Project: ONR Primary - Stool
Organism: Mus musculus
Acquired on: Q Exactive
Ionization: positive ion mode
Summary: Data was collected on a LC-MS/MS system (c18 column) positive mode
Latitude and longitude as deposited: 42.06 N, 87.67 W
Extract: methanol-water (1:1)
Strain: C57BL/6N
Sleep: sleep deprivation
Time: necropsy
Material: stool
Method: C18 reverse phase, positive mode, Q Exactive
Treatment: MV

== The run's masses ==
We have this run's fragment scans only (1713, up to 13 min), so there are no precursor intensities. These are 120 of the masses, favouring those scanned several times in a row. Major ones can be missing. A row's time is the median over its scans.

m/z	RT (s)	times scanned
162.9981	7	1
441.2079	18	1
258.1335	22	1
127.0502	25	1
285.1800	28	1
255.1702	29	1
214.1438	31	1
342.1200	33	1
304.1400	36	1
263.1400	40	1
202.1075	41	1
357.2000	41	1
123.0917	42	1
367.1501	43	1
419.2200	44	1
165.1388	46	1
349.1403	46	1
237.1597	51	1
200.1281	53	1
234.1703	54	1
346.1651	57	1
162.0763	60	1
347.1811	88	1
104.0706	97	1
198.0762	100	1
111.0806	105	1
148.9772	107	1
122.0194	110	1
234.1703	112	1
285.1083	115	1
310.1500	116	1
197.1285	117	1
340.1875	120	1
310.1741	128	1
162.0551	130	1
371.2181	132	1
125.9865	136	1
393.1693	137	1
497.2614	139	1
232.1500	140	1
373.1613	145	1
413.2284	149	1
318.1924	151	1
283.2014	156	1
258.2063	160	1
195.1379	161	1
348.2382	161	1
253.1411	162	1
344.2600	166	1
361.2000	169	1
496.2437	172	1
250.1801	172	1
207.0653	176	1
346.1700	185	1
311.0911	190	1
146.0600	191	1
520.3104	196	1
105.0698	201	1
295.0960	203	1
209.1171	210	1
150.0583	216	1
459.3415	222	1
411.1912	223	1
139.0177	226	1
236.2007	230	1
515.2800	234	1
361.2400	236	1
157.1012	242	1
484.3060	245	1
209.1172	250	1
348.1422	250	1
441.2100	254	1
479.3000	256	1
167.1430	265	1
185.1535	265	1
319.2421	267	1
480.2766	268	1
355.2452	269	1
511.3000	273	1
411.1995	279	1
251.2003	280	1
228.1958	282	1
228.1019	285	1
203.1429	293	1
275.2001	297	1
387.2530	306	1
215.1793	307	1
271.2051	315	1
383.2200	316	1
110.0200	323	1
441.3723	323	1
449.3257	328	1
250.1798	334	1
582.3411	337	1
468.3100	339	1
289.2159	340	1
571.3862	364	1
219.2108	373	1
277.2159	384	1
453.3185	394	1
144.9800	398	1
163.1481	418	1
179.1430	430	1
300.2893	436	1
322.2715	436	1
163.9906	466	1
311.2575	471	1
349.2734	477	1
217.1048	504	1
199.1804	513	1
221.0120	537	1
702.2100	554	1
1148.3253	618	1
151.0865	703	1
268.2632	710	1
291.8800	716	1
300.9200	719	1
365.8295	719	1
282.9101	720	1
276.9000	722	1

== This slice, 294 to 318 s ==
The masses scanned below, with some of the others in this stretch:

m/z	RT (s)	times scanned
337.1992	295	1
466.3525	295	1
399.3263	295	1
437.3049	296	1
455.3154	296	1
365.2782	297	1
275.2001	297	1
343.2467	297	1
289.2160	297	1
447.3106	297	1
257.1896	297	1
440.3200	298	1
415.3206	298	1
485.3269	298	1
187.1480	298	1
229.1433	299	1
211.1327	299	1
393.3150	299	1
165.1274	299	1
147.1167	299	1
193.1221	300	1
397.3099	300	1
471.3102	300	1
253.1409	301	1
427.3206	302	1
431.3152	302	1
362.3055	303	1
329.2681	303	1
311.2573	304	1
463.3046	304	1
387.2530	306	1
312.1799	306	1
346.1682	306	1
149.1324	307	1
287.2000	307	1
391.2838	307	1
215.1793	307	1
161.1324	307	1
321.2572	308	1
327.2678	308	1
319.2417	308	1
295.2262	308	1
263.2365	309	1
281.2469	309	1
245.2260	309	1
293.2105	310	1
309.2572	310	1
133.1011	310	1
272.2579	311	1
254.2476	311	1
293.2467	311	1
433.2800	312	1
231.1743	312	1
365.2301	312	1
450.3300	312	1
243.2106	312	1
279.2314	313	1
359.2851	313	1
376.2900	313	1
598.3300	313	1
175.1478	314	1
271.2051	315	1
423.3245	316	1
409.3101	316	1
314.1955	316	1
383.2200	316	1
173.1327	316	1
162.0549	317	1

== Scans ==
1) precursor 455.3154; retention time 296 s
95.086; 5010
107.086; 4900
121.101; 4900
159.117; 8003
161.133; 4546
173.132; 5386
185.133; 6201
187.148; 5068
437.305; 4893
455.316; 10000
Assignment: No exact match. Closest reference: Asiatic Acid, CC1CCC2(C(=O)O)CCC3(C)C(=CCC4C5(C)CC(O)C(O)C(C)(CO)C5CCC43C)C2C1C ([M+H-H2O]+ 471.3469), shifted by -16.0313 (-CH4). Ion formula C29H43O4+. The link is tentative.
Peak assignments: m/z 95.086 C7H11+; m/z 107.086 C8H11+; m/z 121.101 C9H13+; m/z 159.117 C12H15+; m/z 161.133 C12H17+; m/z 173.132 C13H17+; m/z 185.133 C14H17+; m/z 187.148 C14H19+; m/z 437.305 C29H41O3+ (loss of H2O); m/z 455.316 C29H43O4+ (precursor)

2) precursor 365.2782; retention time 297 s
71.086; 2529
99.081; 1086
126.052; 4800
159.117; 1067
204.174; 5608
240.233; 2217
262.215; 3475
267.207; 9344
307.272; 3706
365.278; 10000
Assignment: Composition C19H38N2NaO3+; not identified further. Another ion of the same compound would help confirm this. (p = 0.95).
Peak assignments: m/z 71.086 C5H11+; m/z 99.081 C6H11O+; m/z 126.052 C4H9NNaO2+; m/z 159.117 C12H15+; m/z 240.233 C15H30NO+ (loss of C4H8NNaO2); m/z 262.215 C15H29NNaO+ (loss of C4H9NO2); m/z 267.207 C15H27N2O2+; m/z 307.272 C17H36N2NaO+ (loss of C2H2O2); m/z 365.278 C19H38N2NaO3+ (precursor)

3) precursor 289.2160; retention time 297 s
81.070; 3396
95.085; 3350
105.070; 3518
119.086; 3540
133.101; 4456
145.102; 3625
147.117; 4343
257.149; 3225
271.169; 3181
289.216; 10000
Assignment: Composition C19H29O2+; not identified further. (p = 1.00).
Peak assignments: m/z 81.070 C6H9+; m/z 95.085 C7H11+ (loss of C12H18O2); m/z 105.070 C8H9+ (loss of C11H20O2); m/z 119.086 C9H11+ (loss of C10H18O2); m/z 133.101 C10H13+ (loss of C9H16O2); m/z 145.102 C11H13+ (loss of C8H16O2); m/z 147.117 C11H15+ (loss of C8H14O2); m/z 289.216 C19H29O2+ (precursor)

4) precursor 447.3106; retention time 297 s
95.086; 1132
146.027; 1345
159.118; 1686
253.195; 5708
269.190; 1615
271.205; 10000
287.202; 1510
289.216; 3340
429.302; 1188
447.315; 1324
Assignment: Composition C27H43O5+; not identified further. (p = 1.00). Likely class: Steroids and steroid derivatives.
Peak assignments: m/z 95.086 C7H11+; m/z 159.118 C12H15+; m/z 253.195 C19H25+ (loss of C8H18O5); m/z 269.190 C19H25O+ (loss of C8H18O4); m/z 271.205 C19H27O+ (loss of C8H16O4); m/z 287.202 C19H27O2+ (loss of C8H16O3); m/z 289.216 C19H29O2+ (loss of C8H14O3); m/z 429.302 C27H41O4+ (loss of H2O); m/z 447.315 C27H43O5+ (precursor)

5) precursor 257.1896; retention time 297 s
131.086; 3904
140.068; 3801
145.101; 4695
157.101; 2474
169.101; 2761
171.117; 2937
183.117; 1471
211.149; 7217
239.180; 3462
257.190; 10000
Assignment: Composition C18H25O+; not identified further. (p = 1.00).
Peak assignments: m/z 131.086 C10H11+ (loss of C8H14O); m/z 145.101 C11H13+ (loss of C7H12O); m/z 157.101 C12H13+ (loss of C6H12O); m/z 169.101 C13H13+ (loss of C5H12O); m/z 171.117 C13H15+ (loss of C5H10O); m/z 183.117 C14H15+ (loss of C4H10O); m/z 211.149 C16H19+ (loss of C2H6O); m/z 239.180 C18H23+ (loss of H2O); m/z 257.190 C18H25O+ (precursor)

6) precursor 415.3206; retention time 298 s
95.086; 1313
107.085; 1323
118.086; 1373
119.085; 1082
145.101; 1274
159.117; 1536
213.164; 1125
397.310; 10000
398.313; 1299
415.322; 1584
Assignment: Composition C27H43O3+; not identified further. (p = 1.00). Likely class: Steroids and steroid derivatives.
Peak assignments: m/z 95.086 C7H11+; m/z 107.085 C8H11+; m/z 119.085 C9H11+; m/z 145.101 C11H13+; m/z 159.117 C12H15+; m/z 213.164 C16H21+; m/z 397.310 C27H41O2+ (loss of H2O); m/z 415.322 C27H43O3+ (precursor)

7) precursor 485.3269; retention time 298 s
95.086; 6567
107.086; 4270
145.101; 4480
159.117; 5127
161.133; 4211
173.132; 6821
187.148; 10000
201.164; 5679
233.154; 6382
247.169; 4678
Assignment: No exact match. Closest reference: Asiatic Acid, CC1CCC2(C(=O)O)CCC3(C)C(=CCC4C5(C)CC(O)C(O)C(C)(CO)C5CCC43C)C2C1C ([M+H-H2O]+ 471.3469), shifted by +13.9793 (+O -H2). Ion formula C30H45O5+. Suggests CH2 oxidized to a carbonyl. Treat the relationship as a lead only.
Peak assignments: m/z 95.086 C7H11+; m/z 107.086 C8H11+; m/z 145.101 C11H13+; m/z 159.117 C12H15+; m/z 161.133 C12H17+; m/z 173.132 C13H17+; m/z 187.148 C14H19+; m/z 201.164 C15H21+; m/z 233.154 C15H21O2+; m/z 247.169 C16H23O2+

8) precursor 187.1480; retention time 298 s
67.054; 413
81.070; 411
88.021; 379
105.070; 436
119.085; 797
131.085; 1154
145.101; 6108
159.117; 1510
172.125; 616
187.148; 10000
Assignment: Composition C14H19+; not identified further. (p = 1.00).
Peak assignments: m/z 67.054 C5H7+ (loss of C9H12); m/z 81.070 C6H9+ (loss of C8H10); m/z 105.070 C8H9+ (loss of C6H10); m/z 119.085 C9H11+ (loss of C5H8); m/z 131.085 C10H11+ (loss of C4H8); m/z 145.101 C11H13+ (loss of C3H6); m/z 159.117 C12H15+ (loss of C2H4); m/z 172.125 C13H16+•; m/z 187.148 C14H19+ (precursor)

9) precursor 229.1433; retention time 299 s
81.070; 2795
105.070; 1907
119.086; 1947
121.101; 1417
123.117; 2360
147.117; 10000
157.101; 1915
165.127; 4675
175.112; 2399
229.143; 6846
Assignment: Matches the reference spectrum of FA 12:2;O2: C12H20O4, ion [M+H]+. Belongs to fatty acid.
Peak assignments: m/z 81.070 C6H9+ (loss of C6H12O4); m/z 105.070 C8H9+; m/z 119.086 C9H11+; m/z 121.101 C9H13+ (loss of C3H8O4); m/z 123.117 C9H15+ (loss of C3H6O4); m/z 147.117 C11H15+; m/z 157.101 C12H13+; m/z 165.127 C11H17O+ (loss of CH2O2 + H2O); m/z 175.112 C12H15O+ (loss of 3 H2O); m/z 229.143 C12H21O4+ (precursor)

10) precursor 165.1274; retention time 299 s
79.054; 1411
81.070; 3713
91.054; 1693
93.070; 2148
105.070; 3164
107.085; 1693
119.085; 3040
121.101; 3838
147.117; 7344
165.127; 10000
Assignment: Composition C11H17O+; not identified further. (p = 1.00). Likely class: Organooxygen compounds. May be an in-source fragment.
Peak assignments: m/z 79.054 C6H7+ (loss of C5H10O); m/z 81.070 C6H9+ (loss of C5H8O); m/z 91.054 C7H7+ (loss of C4H10O); m/z 93.070 C7H9+ (loss of C4H8O); m/z 105.070 C8H9+ (loss of C3H8O); m/z 107.085 C8H11+ (loss of C3H6O); m/z 119.085 C9H11+ (loss of C2H6O); m/z 121.101 C9H13+ (loss of C2H4O); m/z 147.117 C11H15+ (loss of H2O); m/z 165.127 C11H17O+ (precursor)

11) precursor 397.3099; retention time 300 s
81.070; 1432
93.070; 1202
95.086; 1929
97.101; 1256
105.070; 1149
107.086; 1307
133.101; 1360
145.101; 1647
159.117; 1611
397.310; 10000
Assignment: Composition C27H41O2+; not identified further. (p = 1.00). Likely class: Steroids and steroid derivatives.
Possible structures (probability): 3beta,7alpha-Dihydroxy-5-cholestenoate, CC(CCCC(C)C1CCC2C3C(O)C=C4CC(O)CCC4(C)C3CCC12C)C(=O)O as [M+H-2H2O]+ 0.22; CC(CCCC(C)C1CCC2C3C=CC4=CC(O)CCC4(C)C3CCC12C)C(=O)O as [M+H-H2O]+ 0.04; 3beta,4beta-dihydroxycholest-5-en-26-oate, CC(CCCC(C)C1CCC2C3CC=C4C(O)C(O)CCC4(C)C3CCC12C)C(=O)O as [M+H-2H2O]+ 0.04; none of these 0.70
Peak assignments: m/z 81.070 C6H9+; m/z 93.070 C7H9+; m/z 95.086 C7H11+; m/z 97.101 C7H13+; m/z 105.070 C8H9+; m/z 107.086 C8H11+; m/z 133.101 C10H13+; m/z 145.101 C11H13+; m/z 159.117 C12H15+; m/z 397.310 C27H41O2+ (precursor)

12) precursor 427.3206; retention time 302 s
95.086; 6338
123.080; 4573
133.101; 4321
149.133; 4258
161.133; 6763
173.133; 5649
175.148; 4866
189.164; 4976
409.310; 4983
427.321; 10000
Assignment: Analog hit: enoxolone | CC1(C(=O)O)CCC2(C)CCC3(C)C(=CC(=O)C4C5(C)CCC(O)C(C)(C)C5CCC43C)C2C1 | [M+H-H2O]+ | delta -26.0157 | -C2H2. Ion formula C28H43O3+. The formula is firmer than the structure.
Peak assignments: m/z 95.086 C7H11+; m/z 123.080 C8H11O+; m/z 133.101 C10H13+; m/z 149.133 C11H17+; m/z 161.133 C12H17+; m/z 173.133 C13H17+; m/z 175.148 C13H19+; m/z 189.164 C14H21+; m/z 409.310 C28H41O2+ (loss of H2O); m/z 427.321 C28H43O3+ (precursor)

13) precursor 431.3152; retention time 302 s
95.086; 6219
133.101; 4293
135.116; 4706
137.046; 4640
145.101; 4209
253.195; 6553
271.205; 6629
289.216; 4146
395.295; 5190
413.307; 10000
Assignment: Composition C27H43O4+; not identified further. (p = 1.00). Likely class: Steroids and steroid derivatives.
Peak assignments: m/z 95.086 C7H11+; m/z 133.101 C10H13+; m/z 135.116 C10H15+; m/z 145.101 C11H13+; m/z 253.195 C19H25+ (loss of C8H18O4); m/z 271.205 C19H27O+ (loss of C8H16O3); m/z 289.216 C19H29O2+ (loss of C8H14O2); m/z 395.295 C27H39O2+ (loss of 2 H2O); m/z 413.307 C27H41O3+ (loss of H2O)

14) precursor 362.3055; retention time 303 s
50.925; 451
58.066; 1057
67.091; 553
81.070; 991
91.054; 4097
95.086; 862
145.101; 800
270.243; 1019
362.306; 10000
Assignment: Composition C23H40NO2+; not identified further. (p = 1.00). Likely class: Benzene and substituted derivatives.
Peak assignments: m/z 58.066 C3H8N+; m/z 81.070 C6H9+; m/z 91.054 C7H7+; m/z 95.086 C7H11+; m/z 145.101 C11H13+; m/z 270.243 C16H32NO2+ (loss of C7H8); m/z 362.306 C23H40NO2+ (precursor)

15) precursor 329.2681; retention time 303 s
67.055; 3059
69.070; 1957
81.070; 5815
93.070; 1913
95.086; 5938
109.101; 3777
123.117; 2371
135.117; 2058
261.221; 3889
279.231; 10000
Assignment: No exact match. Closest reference: FA 18:1;O methyl ester ([M+H-H2O]+ 295.2632), shifted by +34.0055 (+H2O2). Ion formula C19H37O4+. The formula is firmer than the structure.
Peak assignments: m/z 67.055 C5H7+; m/z 69.070 C5H9+; m/z 81.070 C6H9+; m/z 93.070 C7H9+; m/z 95.086 C7H11+; m/z 109.101 C8H13+; m/z 123.117 C9H15+; m/z 135.117 C10H15+; m/z 279.231 C18H31O2+

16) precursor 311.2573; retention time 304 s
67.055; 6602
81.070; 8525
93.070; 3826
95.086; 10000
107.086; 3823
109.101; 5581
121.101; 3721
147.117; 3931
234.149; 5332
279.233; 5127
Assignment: Composition C19H35O3+; not identified further. (p = 1.00). Likely class: Fatty Acyls.
Peak assignments: m/z 67.055 C5H7+; m/z 81.070 C6H9+; m/z 93.070 C7H9+; m/z 95.086 C7H11+; m/z 107.086 C8H11+; m/z 109.101 C8H13+; m/z 121.101 C9H13+ (loss of C10H22O3); m/z 147.117 C11H15+; m/z 279.233 C18H31O2+ (loss of CH4O)

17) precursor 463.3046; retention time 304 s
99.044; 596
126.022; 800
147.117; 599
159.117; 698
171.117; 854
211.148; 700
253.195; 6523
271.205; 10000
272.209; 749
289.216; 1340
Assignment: Likely formula C27H42O6 ([M+H]+, ion C27H43O6+). (p = 0.99).
Peak assignments: m/z 99.044 C5H7O2+; m/z 147.117 C11H15+; m/z 159.117 C12H15+; m/z 171.117 C13H15+; m/z 211.148 C16H19+; m/z 253.195 C19H25+; m/z 271.205 C19H27O+ (loss of C8H16O5); m/z 289.216 C19H29O2+ (loss of C8H14O4)

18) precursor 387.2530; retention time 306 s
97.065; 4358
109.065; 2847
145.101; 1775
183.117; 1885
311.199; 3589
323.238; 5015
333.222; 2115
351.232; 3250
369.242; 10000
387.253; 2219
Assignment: Composition C24H35O4+; not identified further. (p = 1.00). Likely class: Steroids and steroid derivatives.
Peak assignments: m/z 97.065 C6H9O+; m/z 109.065 C7H9O+; m/z 145.101 C11H13+; m/z 183.117 C14H15+; m/z 311.199 C21H27O2+ (loss of C3H8O2); m/z 323.238 C23H31O+ (loss of CH2O2 + H2O); m/z 333.222 C24H29O+ (loss of 3 H2O); m/z 351.232 C24H31O2+ (loss of 2 H2O); m/z 369.242 C24H33O3+ (loss of H2O); m/z 387.253 C24H35O4+ (precursor)

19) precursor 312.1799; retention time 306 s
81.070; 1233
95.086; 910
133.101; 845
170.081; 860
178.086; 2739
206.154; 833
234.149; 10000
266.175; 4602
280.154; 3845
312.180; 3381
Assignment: Likely formula C16H25NO5 ([M+H]+, ion C16H26NO5+). (p = 0.87).
Peak assignments: m/z 81.070 C6H9+; m/z 95.086 C7H11+; m/z 133.101 C10H13+ (loss of C6H13NO5); m/z 170.081 C8H12NO3+ (loss of C8H14O2); m/z 178.086 C10H12NO2+ (loss of C6H14O3); m/z 206.154 C13H20NO+ (loss of C3H6O4); m/z 234.149 C14H20NO2+ (loss of C2H6O3); m/z 266.175 C15H24NO3+ (loss of CH2O2); m/z 280.154 C15H22NO4+ (loss of CH4O); m/z 312.180 C16H26NO5+ (precursor)

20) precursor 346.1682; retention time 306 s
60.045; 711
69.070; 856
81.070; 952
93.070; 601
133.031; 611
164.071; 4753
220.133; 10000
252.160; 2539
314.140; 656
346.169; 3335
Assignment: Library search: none. Formula candidates: C16H28NO5S+, score 0.76. If right, neutral C16H27NO5S, [M+H]+. Assuming C16H28NO5S+: assigned ions: 252.160 C14H22NO3+, 220.133 C13H18NO2+, 164.071 C9H10NO2+, 133.031 C5H9O2S+, 93.070 C7H9+, 81.070 C6H9+, 69.070 C5H9+, 60.045 C2H6NO+.

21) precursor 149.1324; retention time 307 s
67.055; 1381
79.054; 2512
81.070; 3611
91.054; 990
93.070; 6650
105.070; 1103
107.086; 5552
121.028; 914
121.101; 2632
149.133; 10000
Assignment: Composition C11H17+; not identified further. (p = 1.00).
Peak assignments: m/z 67.055 C5H7+ (loss of C6H10); m/z 79.054 C6H7+ (loss of C5H10); m/z 81.070 C6H9+ (loss of C5H8); m/z 91.054 C7H7+ (loss of C4H10); m/z 93.070 C7H9+ (loss of C4H8); m/z 105.070 C8H9+ (loss of C3H8); m/z 107.086 C8H11+ (loss of C3H6); m/z 121.101 C9H13+ (loss of C2H4); m/z 149.133 C11H17+ (precursor)

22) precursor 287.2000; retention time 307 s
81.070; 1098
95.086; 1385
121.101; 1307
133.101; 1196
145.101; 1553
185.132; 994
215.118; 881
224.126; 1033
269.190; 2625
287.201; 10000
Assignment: Composition C19H27O2+; not identified further. (p = 0.99).
Peak assignments: m/z 81.070 C6H9+; m/z 95.086 C7H11+ (loss of C12H16O2); m/z 121.101 C9H13+ (loss of C10H14O2); m/z 133.101 C10H13+ (loss of C9H14O2); m/z 145.101 C11H13+ (loss of C8H14O2); m/z 185.132 C14H17+ (loss of C5H10O2); m/z 269.190 C19H25O+ (loss of H2O); m/z 287.201 C19H27O2+ (precursor)

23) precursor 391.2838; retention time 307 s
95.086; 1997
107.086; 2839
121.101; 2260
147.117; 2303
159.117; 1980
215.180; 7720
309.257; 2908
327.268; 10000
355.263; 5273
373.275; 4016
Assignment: Putatively 12-Ketolithocholic acid (C24H38O4, [M+H]+): CC(CCC(=O)O)C1CCC2C3CCC4CC(O)CCC4(C)C3CC(=O)C12C. Class: Lipids and lipid-like molecules / Steroids and steroid derivatives.
Peak assignments: m/z 95.086 C7H11+; m/z 107.086 C8H11+; m/z 121.101 C9H13+; m/z 147.117 C11H15+; m/z 159.117 C12H15+; m/z 215.180 C16H23+ (loss of C8H16O4); m/z 309.257 C23H33+; m/z 327.268 C23H35O+ (loss of CH2O2 + H2O); m/z 355.263 C24H35O2+ (loss of 2 H2O); m/z 373.275 C24H37O3+ (loss of H2O)

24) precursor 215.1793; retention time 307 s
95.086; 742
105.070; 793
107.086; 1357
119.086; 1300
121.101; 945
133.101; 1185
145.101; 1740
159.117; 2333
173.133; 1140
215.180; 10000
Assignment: Composition C16H23+; not identified further. (p = 1.00).
Peak assignments: m/z 95.086 C7H11+ (loss of C9H12); m/z 105.070 C8H9+ (loss of C8H14); m/z 107.086 C8H11+ (loss of C8H12); m/z 119.086 C9H11+ (loss of C7H12); m/z 121.101 C9H13+ (loss of C7H10); m/z 133.101 C10H13+ (loss of C6H10); m/z 145.101 C11H13+ (loss of C5H10); m/z 159.117 C12H15+ (loss of C4H8); m/z 173.133 C13H17+ (loss of C3H6); m/z 215.180 C16H23+ (precursor)

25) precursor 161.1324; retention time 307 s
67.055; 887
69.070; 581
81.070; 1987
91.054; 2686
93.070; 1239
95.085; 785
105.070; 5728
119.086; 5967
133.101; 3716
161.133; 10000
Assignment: Composition C12H17+; not identified further. (p = 0.99).
Peak assignments: m/z 67.055 C5H7+ (loss of C7H10); m/z 69.070 C5H9+ (loss of C7H8); m/z 81.070 C6H9+ (loss of C6H8); m/z 91.054 C7H7+ (loss of C5H10); m/z 93.070 C7H9+ (loss of C5H8); m/z 95.085 C7H11+ (loss of C5H6); m/z 105.070 C8H9+ (loss of C4H8); m/z 119.086 C9H11+ (loss of C3H6); m/z 133.101 C10H13+ (loss of C2H4); m/z 161.133 C12H17+ (precursor)

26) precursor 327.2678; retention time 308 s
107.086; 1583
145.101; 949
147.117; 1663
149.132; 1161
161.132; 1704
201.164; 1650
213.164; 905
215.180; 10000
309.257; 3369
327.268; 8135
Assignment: Composition C23H35O+; not identified further. (p = 1.00). Likely class: Steroids and steroid derivatives.
Peak assignments: m/z 107.086 C8H11+; m/z 145.101 C11H13+ (loss of C12H22O); m/z 147.117 C11H15+ (loss of C12H20O); m/z 149.132 C11H17+ (loss of C12H18O); m/z 161.132 C12H17+ (loss of C11H18O); m/z 201.164 C15H21+ (loss of C8H14O); m/z 213.164 C16H21+ (loss of C7H14O); m/z 215.180 C16H23+ (loss of C7H12O); m/z 309.257 C23H33+ (loss of H2O); m/z 327.268 C23H35O+ (precursor)

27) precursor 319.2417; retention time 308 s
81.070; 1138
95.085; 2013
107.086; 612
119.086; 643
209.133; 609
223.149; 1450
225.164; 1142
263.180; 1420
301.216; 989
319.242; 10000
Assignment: Composition C24H31+; not identified further. (p = 0.90).
Peak assignments: m/z 81.070 C6H9+; m/z 95.085 C7H11+; m/z 107.086 C8H11+; m/z 119.086 C9H11+; m/z 209.133 C16H17+ (loss of C8H14); m/z 223.149 C17H19+ (loss of C7H12); m/z 225.164 C17H21+ (loss of C7H10); m/z 263.180 C20H23+ (loss of C4H8); m/z 319.242 C24H31+ (precursor)

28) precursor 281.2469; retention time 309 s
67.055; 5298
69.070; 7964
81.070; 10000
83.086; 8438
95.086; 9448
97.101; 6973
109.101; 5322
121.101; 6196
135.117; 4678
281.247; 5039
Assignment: Composition C18H33O2+; not identified further. (p = 1.00). Likely class: Fatty Acyls.
Peak assignments: m/z 67.055 C5H7+; m/z 69.070 C5H9+; m/z 81.070 C6H9+; m/z 83.086 C6H11+ (loss of C12H22O2); m/z 95.086 C7H11+ (loss of C11H22O2); m/z 97.101 C7H13+ (loss of C11H20O2); m/z 109.101 C8H13+ (loss of C10H20O2); m/z 121.101 C9H13+ (loss of C9H20O2); m/z 135.117 C10H15+ (loss of C8H18O2); m/z 281.247 C18H33O2+ (precursor)

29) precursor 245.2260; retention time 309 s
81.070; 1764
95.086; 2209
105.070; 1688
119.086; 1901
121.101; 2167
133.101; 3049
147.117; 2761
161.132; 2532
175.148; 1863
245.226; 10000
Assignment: Composition C18H29+; not identified further. (p = 1.00).
Peak assignments: m/z 81.070 C6H9+ (loss of C12H20); m/z 95.086 C7H11+ (loss of C11H18); m/z 105.070 C8H9+ (loss of C10H20); m/z 119.086 C9H11+ (loss of C9H18); m/z 121.101 C9H13+ (loss of C9H16); m/z 133.101 C10H13+ (loss of C8H16); m/z 147.117 C11H15+ (loss of C7H14); m/z 161.132 C12H17+ (loss of C6H12); m/z 175.148 C13H19+ (loss of C5H10); m/z 245.226 C18H29+ (precursor)

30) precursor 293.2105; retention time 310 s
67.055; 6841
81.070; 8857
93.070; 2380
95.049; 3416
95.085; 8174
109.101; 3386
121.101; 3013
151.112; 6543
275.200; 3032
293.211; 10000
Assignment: Composition C18H29O3+; not identified further. (p = 1.00). Likely class: Fatty Acyls.
Peak assignments: m/z 67.055 C5H7+; m/z 81.070 C6H9+; m/z 93.070 C7H9+; m/z 95.049 C6H7O+ (loss of C12H22O2); m/z 95.085 C7H11+ (loss of C11H18O3); m/z 109.101 C8H13+ (loss of C10H16O3); m/z 121.101 C9H13+ (loss of C9H16O3); m/z 151.112 C10H15O+ (loss of C8H14O2); m/z 275.200 C18H27O2+ (loss of H2O); m/z 293.211 C18H29O3+ (precursor)

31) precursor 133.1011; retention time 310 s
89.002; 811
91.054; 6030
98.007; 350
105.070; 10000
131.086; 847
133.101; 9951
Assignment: Composition C10H13+; not identified further. (p = 1.00).
Peak assignments: m/z 91.054 C7H7+ (loss of C3H6); m/z 105.070 C8H9+ (loss of C2H4); m/z 133.101 C10H13+ (precursor)

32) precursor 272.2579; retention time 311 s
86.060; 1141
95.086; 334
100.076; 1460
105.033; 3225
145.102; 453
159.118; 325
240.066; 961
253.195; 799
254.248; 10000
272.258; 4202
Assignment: Likely formula C16H33NO2 ([M+H]+, ion C16H34NO2+). (p = 0.86).
Peak assignments: m/z 86.060 C4H8NO+ (loss of C12H26O); m/z 100.076 C5H10NO+ (loss of C11H24O); m/z 254.248 C16H32NO+ (loss of H2O); m/z 272.258 C16H34NO2+ (precursor)

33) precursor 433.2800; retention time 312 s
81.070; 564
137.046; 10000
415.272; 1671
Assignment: Best ion formula, uncertain: C23H37N4O4+. (p = 0.61).
Peak assignments: m/z 81.070 C6H9+; m/z 137.046 C5H5N4O+; m/z 415.272 C23H35N4O3+ (loss of H2O)

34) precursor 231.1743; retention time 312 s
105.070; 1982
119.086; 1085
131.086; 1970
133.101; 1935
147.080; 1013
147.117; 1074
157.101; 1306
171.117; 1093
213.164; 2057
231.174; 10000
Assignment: Composition C16H23O+; not identified further. (p = 1.00).
Peak assignments: m/z 105.070 C8H9+ (loss of C8H14O); m/z 119.086 C9H11+ (loss of C7H12O); m/z 131.086 C10H11+ (loss of C6H12O); m/z 133.101 C10H13+ (loss of C6H10O); m/z 147.080 C10H11O+ (loss of C6H12); m/z 147.117 C11H15+ (loss of C5H8O); m/z 157.101 C12H13+ (loss of C4H10O); m/z 171.117 C13H15+ (loss of C3H8O); m/z 213.164 C16H21+ (loss of H2O); m/z 231.174 C16H23O+ (precursor)

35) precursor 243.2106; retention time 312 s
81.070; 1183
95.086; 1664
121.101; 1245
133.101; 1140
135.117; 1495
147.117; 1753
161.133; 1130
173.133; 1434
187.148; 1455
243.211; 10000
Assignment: Composition C18H27+; not identified further. (p = 1.00).
Peak assignments: m/z 81.070 C6H9+ (loss of C12H18); m/z 95.086 C7H11+ (loss of C11H16); m/z 121.101 C9H13+ (loss of C9H14); m/z 133.101 C10H13+ (loss of C8H14); m/z 135.117 C10H15+ (loss of C8H12); m/z 147.117 C11H15+ (loss of C7H12); m/z 161.133 C12H17+ (loss of C6H10); m/z 173.133 C13H17+ (loss of C5H10); m/z 187.148 C14H19+ (loss of C4H8); m/z 243.211 C18H27+ (precursor)

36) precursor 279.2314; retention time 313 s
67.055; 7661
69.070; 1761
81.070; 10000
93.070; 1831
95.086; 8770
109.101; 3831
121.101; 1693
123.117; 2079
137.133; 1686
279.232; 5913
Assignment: Composition C18H31O2+; not identified further. (p = 1.00). Likely class: Fatty Acyls.
Peak assignments: m/z 67.055 C5H7+; m/z 69.070 C5H9+; m/z 81.070 C6H9+ (loss of C12H22O2); m/z 93.070 C7H9+ (loss of C11H22O2); m/z 95.086 C7H11+ (loss of C11H20O2); m/z 109.101 C8H13+ (loss of C10H18O2); m/z 121.101 C9H13+ (loss of C9H18O2); m/z 123.117 C9H15+ (loss of C9H16O2); m/z 137.133 C10H17+ (loss of C8H14O2); m/z 279.232 C18H31O2+ (precursor)

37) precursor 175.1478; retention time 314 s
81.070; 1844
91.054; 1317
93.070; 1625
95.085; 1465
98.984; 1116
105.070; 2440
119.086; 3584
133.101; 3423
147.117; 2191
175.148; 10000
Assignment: Composition C13H19+; not identified further. (p = 1.00).
Possible structures for C13H20O [M+H-H2O]+ (probability): 2,5,5-trimethyl-1,3,6,7-tetrahydronaphthalen-2-ol, CC1(O)CC=C2C(=CCCC2(C)C)C1 0.12; CC1=CC2=CC(O)CC(C)(C)C2CC1 (in silico) 0.03; none of these 0.85
Peak assignments: m/z 81.070 C6H9+ (loss of C7H10); m/z 91.054 C7H7+ (loss of C6H12); m/z 93.070 C7H9+ (loss of C6H10); m/z 95.085 C7H11+ (loss of C6H8); m/z 105.070 C8H9+ (loss of C5H10); m/z 119.086 C9H11+ (loss of C4H8); m/z 133.101 C10H13+ (loss of C3H6); m/z 147.117 C11H15+ (loss of C2H4); m/z 175.148 C13H19+ (precursor)

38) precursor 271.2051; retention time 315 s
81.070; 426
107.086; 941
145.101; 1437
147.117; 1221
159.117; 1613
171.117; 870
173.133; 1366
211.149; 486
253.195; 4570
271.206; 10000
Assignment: Composition C19H27O+; not identified further. (p = 1.00). Likely class: Steroids and steroid derivatives.
Peak assignments: m/z 81.070 C6H9+ (loss of C13H18O); m/z 107.086 C8H11+ (loss of C11H16O); m/z 145.101 C11H13+ (loss of C8H14O); m/z 147.117 C11H15+ (loss of C8H12O); m/z 159.117 C12H15+ (loss of C7H12O); m/z 171.117 C13H15+ (loss of C6H12O); m/z 173.133 C13H17+ (loss of C6H10O); m/z 211.149 C16H19+ (loss of C3H8O); m/z 253.195 C19H25+ (loss of H2O); m/z 271.206 C19H27O+ (precursor)

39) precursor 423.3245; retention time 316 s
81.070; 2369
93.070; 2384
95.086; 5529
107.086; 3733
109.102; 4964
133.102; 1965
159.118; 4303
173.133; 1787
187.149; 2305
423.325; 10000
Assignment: Best ion formula, uncertain: C29H43O2+. A better scan would help confirm this. (p = 0.71).
Peak assignments: m/z 81.070 C6H9+; m/z 93.070 C7H9+; m/z 95.086 C7H11+; m/z 107.086 C8H11+; m/z 109.102 C8H13+; m/z 133.102 C10H13+; m/z 159.118 C12H15+; m/z 173.133 C13H17+; m/z 187.149 C14H19+; m/z 423.325 C29H43O2+ (precursor)

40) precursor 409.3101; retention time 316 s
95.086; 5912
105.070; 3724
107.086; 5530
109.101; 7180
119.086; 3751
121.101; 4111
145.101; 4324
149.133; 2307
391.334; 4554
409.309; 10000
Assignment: Composition C28H41O2+; not identified further. (p = 0.98).
Peak assignments: m/z 95.086 C7H11+; m/z 105.070 C8H9+; m/z 107.086 C8H11+; m/z 109.101 C8H13+; m/z 119.086 C9H11+; m/z 121.101 C9H13+; m/z 145.101 C11H13+; m/z 149.133 C11H17+; m/z 409.309 C28H41O2+ (precursor)

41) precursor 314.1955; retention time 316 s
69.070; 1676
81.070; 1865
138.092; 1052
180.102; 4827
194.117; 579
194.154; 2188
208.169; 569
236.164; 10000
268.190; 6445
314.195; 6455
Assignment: Likely formula C16H27NO5 ([M+H]+, ion C16H28NO5+). (p = 0.92).
Peak assignments: m/z 69.070 C5H9+; m/z 81.070 C6H9+; m/z 138.092 C8H12NO+ (loss of C8H16O4); m/z 180.102 C10H14NO2+ (loss of C6H14O3); m/z 194.117 C11H16NO2+ (loss of C5H12O3); m/z 194.154 C12H20NO+ (loss of C4H8O4); m/z 208.169 C13H22NO+ (loss of C3H6O4); m/z 236.164 C14H22NO2+ (loss of C2H6O3); m/z 268.190 C15H26NO3+ (loss of CH2O2); m/z 314.195 C16H28NO5+ (precursor)

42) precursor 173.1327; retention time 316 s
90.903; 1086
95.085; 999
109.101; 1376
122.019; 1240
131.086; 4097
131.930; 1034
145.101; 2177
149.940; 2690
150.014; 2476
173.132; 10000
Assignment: Composition C13H17+; not identified further. (p = 0.98).
Peak assignments: m/z 95.085 C7H11+ (loss of C6H6); m/z 109.101 C8H13+ (loss of C5H4); m/z 131.086 C10H11+ (loss of C3H6); m/z 145.101 C11H13+ (loss of C2H4); m/z 173.132 C13H17+ (precursor)

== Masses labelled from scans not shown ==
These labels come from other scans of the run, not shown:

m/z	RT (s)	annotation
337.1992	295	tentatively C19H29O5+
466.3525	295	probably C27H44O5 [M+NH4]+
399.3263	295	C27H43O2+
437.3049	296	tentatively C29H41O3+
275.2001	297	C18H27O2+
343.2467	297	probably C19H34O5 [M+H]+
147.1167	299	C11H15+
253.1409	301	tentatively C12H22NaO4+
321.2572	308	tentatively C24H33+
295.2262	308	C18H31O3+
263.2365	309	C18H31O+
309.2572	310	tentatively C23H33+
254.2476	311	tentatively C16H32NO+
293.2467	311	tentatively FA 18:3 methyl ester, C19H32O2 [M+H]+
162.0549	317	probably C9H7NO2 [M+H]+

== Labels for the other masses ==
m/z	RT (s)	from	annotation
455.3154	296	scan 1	C29H43O4+
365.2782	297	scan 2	probably C19H38N2NaO3+
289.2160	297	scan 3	C19H29O2+
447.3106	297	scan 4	C27H43O5+
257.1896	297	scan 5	C18H25O+
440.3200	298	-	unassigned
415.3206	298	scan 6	C27H43O3+
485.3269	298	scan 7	C30H45O5+
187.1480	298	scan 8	C14H19+
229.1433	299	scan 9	putatively FA 12:2;O2, C12H20O4 [M+H]+
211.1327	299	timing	probably [M+H-H2O]+ of the molecule that gives 229.1433 (putatively FA 12:2;O2)
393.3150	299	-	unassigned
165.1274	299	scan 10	C11H17O+
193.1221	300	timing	probably [M+H-2H2O]+ of the molecule that gives 229.1433 (putatively FA 12:2;O2)
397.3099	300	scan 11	C27H41O2+
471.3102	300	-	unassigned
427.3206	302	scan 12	C28H43O3+
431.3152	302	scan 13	C27H43O4+
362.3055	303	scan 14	C23H40NO2+
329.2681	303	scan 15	C19H37O4+
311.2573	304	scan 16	C19H35O3+
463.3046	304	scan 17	probably C27H42O6 [M+H]+
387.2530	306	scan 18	C24H35O4+
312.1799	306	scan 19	probably C16H25NO5 [M+H]+
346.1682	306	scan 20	unassigned
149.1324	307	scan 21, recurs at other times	C11H17+ (perhaps background, or a peak's tail)
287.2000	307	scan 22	C19H27O2+
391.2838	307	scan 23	putatively 12-Ketolithocholic acid, C24H38O4 [M+H]+
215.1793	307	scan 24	C16H23+
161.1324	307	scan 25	C12H17+
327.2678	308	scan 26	C23H35O+
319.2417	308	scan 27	C24H31+
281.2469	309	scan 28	C18H33O2+
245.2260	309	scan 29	C18H29+
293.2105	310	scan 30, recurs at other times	C18H29O3+ (perhaps background, or a peak's tail)
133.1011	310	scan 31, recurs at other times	C10H13+ (perhaps background, or a peak's tail)
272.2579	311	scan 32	probably C16H33NO2 [M+H]+
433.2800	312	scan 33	tentatively C23H37N4O4+
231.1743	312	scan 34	C16H23O+
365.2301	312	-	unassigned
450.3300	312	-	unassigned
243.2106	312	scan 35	C18H27+
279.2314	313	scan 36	C18H31O2+
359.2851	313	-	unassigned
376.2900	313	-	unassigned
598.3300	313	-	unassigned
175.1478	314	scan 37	C13H19+
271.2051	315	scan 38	C19H27O+
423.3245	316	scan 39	tentatively C29H43O2+
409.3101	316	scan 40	C28H41O2+
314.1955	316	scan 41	probably C16H27NO5 [M+H]+
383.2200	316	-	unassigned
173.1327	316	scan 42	C13H17+

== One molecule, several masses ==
- At 299 s, 3 masses probably come from one molecule, putatively FA 12:2;O2 (C12H20O4): 229.1433 [M+H]+, 211.1327 [M+H-H2O]+ and 193.1221 [M+H-2H2O]+.